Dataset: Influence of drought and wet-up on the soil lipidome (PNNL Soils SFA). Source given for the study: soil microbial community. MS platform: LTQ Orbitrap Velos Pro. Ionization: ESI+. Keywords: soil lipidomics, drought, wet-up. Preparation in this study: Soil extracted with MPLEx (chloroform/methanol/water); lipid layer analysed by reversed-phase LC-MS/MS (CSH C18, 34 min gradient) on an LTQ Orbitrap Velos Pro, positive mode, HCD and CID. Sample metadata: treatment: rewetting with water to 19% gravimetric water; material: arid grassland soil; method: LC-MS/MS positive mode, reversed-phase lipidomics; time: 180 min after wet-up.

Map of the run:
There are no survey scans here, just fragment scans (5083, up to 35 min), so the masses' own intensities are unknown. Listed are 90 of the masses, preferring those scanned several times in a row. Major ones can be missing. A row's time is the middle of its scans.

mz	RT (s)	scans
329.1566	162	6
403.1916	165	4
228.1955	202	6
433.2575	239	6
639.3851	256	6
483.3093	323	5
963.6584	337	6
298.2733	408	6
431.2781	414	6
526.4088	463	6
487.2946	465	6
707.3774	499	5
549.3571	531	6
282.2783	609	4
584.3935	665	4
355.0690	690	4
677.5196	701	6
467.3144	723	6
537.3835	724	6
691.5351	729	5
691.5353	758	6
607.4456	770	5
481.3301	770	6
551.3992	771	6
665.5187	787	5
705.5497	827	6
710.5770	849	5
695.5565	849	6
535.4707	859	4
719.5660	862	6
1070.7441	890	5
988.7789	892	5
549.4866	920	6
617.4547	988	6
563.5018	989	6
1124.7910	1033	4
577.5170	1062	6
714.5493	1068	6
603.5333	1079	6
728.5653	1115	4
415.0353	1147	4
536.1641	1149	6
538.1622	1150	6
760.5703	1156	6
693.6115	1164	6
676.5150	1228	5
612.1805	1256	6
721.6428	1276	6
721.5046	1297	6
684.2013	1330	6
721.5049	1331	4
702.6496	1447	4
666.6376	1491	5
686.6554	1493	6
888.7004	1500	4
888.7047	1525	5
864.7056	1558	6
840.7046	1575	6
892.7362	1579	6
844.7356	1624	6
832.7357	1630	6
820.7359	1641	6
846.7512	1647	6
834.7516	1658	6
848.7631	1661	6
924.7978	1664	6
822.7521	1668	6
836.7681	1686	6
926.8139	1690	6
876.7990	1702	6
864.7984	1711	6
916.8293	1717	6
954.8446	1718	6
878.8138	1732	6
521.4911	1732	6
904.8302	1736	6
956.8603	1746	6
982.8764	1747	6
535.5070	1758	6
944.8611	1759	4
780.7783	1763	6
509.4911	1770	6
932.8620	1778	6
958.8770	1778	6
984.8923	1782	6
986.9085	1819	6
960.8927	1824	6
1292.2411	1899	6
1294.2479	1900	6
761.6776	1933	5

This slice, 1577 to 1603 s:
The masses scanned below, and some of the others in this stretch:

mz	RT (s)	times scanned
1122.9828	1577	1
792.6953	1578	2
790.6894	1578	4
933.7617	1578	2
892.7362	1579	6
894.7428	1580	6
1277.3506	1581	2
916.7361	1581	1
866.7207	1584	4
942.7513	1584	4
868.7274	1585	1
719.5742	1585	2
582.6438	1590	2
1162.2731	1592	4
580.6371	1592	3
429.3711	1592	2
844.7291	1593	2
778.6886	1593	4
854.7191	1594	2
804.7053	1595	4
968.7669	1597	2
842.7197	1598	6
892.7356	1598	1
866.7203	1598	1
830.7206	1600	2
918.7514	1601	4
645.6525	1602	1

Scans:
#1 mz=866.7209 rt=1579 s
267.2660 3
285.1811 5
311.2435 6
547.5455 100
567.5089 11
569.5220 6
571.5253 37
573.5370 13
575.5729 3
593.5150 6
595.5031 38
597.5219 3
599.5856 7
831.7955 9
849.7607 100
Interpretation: Best ion formula, uncertain: C55H96NO6+.
Peak assignments:
  m/z 573.5370 C42H69+
  m/z 547.5455 C37H71O2+

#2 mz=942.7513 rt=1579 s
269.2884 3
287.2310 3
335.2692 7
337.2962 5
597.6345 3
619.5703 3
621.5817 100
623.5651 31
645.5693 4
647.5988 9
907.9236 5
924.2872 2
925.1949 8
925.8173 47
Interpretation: Best ion formula, uncertain: C61H100NO6+. A better scan would help confirm this. Estimated probability 0.72.
Peak assignments:
  m/z 623.5651 C42H73NO2+•
  m/z 621.5817 C40H77O4+

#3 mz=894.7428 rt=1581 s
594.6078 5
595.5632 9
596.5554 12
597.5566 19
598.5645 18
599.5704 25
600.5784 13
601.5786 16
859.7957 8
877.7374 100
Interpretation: Best ion formula, uncertain: C57H98NO6+. What was isolated is the M+2 isotope of that ion.

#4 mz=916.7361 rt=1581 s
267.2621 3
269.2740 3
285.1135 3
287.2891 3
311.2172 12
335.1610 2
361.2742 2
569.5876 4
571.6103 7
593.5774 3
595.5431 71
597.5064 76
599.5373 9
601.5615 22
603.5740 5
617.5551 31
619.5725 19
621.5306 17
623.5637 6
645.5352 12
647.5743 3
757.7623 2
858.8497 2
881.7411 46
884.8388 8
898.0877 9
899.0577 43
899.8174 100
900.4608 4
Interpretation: Best ion formula, uncertain: C59H98NO6+.

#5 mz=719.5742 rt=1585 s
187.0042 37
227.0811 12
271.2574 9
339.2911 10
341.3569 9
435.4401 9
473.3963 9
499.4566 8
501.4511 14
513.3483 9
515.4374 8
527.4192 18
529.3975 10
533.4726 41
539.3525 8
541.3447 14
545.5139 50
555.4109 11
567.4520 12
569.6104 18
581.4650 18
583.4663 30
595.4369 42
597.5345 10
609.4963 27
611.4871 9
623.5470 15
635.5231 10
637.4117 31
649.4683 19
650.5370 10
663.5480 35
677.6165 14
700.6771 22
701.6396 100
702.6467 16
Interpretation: The ion is C51H75O2+. A better scan would help confirm this. Some main peaks are unassigned, so the spectrum may be mixed.

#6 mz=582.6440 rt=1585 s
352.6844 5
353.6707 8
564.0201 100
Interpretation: Reads as inorganic or metal-containing ion. A better scan would help confirm this. Estimated probability 0.78.

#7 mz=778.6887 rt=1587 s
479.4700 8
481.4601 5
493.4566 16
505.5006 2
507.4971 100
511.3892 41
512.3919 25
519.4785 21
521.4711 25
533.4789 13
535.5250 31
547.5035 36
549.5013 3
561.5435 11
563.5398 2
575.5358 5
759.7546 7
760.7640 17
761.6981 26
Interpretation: Best ion formula, uncertain: C48H92NO6+. A better scan would help confirm this.

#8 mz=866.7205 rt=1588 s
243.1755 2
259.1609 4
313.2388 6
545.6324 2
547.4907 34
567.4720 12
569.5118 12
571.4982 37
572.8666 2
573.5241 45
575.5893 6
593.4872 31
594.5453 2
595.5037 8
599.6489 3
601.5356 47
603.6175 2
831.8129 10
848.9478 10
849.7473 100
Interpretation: Best ion formula, uncertain: C55H96NO6+.

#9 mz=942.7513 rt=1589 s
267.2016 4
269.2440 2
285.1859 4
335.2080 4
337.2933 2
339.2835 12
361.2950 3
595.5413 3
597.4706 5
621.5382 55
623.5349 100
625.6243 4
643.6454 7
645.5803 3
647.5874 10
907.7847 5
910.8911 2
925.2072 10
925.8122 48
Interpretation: Best ion formula, uncertain: C61H100NO6+. Estimated probability 0.57.
Peak assignments:
  m/z 623.5349 C42H71O3+
  m/z 621.5382 C46H69+

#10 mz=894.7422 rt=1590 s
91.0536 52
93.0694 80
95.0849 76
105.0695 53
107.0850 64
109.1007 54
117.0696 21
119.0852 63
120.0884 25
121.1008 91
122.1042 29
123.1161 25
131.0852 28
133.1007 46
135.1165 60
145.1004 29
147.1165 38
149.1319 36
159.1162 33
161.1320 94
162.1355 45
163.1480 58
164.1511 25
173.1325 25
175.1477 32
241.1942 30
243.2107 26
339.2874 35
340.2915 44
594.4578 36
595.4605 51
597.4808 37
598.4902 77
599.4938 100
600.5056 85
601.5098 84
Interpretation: Best ion formula, uncertain: C57H98NO6+. What was isolated is the M+2 isotope of that ion. Estimated probability 0.72.

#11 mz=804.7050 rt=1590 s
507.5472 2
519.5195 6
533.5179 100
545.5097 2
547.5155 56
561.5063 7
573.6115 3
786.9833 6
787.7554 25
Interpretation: Best ion formula, uncertain: C50H94NO6+. A better scan would help confirm this. Estimated probability 0.75.
Peak assignments:
  m/z 561.5063 C33H69O6+

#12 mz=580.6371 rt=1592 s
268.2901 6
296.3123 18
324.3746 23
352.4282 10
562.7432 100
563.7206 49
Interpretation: Reads as inorganic or metal-containing ion. A better scan would help confirm this. Estimated probability 0.78.

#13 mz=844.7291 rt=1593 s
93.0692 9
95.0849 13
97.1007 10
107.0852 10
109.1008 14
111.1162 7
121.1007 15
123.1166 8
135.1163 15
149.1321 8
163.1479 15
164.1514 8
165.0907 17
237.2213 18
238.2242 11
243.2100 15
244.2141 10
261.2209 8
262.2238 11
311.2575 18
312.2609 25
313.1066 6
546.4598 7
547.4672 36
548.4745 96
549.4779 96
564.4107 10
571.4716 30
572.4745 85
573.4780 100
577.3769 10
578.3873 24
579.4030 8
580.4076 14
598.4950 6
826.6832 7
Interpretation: Best ion formula, uncertain: C53H96NO6+. What was isolated is the M+2 isotope of that ion.

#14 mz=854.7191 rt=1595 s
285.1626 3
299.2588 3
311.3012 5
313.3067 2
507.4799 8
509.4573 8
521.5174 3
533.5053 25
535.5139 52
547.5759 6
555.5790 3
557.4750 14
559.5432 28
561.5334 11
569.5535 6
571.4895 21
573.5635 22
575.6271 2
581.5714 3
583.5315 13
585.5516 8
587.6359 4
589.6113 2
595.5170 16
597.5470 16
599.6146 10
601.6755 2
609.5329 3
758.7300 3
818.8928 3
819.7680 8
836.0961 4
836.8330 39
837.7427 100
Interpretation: Best ion formula, uncertain: C54H96NO6+.

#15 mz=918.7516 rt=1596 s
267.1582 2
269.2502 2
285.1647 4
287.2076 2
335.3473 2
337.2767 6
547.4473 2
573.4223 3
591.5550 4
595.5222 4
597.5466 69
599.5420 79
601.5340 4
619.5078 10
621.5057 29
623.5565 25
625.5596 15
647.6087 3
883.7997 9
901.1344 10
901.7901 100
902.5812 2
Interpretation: Best ion formula, uncertain: C59H100NO6+. Estimated probability 0.82.
Peak assignments:
  m/z 621.5057 C38H69O6+
  m/z 619.5078 C42H67O3+
  m/z 599.5420 C43H69N+•

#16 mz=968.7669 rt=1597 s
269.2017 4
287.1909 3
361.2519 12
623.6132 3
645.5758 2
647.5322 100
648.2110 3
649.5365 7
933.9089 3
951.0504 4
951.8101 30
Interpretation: The ion is C63H102NO6+. A better scan would help confirm this.

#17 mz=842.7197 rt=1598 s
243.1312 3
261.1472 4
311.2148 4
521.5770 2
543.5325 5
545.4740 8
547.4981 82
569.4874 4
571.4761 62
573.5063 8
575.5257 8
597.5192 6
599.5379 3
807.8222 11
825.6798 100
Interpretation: Best ion formula, uncertain: C53H96NO6+.

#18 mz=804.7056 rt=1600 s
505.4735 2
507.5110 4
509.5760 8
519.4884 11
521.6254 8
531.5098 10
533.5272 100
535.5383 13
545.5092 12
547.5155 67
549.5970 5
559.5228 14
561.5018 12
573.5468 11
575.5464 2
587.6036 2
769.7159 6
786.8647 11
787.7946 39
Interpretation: Best ion formula, uncertain: C50H94NO6+.

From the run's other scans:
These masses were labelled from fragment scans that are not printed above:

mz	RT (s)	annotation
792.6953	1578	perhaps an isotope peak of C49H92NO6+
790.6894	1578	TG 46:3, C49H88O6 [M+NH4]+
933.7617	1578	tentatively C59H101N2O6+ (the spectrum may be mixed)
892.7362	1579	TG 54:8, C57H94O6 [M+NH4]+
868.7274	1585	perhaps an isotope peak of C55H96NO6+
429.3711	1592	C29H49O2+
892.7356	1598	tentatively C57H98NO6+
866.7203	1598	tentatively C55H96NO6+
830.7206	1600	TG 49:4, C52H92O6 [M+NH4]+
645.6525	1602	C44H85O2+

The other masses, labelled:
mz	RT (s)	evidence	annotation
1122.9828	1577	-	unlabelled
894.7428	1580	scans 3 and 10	perhaps an isotope peak of C57H98NO6+
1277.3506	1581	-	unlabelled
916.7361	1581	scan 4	tentatively C59H98NO6+
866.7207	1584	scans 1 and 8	tentatively C55H96NO6+
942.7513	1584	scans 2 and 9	tentatively C61H100NO6+
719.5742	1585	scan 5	probably C51H75O2+ (the spectrum may be mixed)
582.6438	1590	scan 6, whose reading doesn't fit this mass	unlabelled
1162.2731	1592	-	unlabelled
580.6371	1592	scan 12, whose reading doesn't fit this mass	unlabelled
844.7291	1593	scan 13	perhaps an isotope peak of C53H96NO6+
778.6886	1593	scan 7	tentatively C48H92NO6+
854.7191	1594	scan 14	tentatively C54H96NO6+
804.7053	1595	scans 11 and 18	tentatively C50H94NO6+
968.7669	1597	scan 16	probably C63H102NO6+
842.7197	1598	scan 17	tentatively C53H96NO6+
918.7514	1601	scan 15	tentatively C59H100NO6+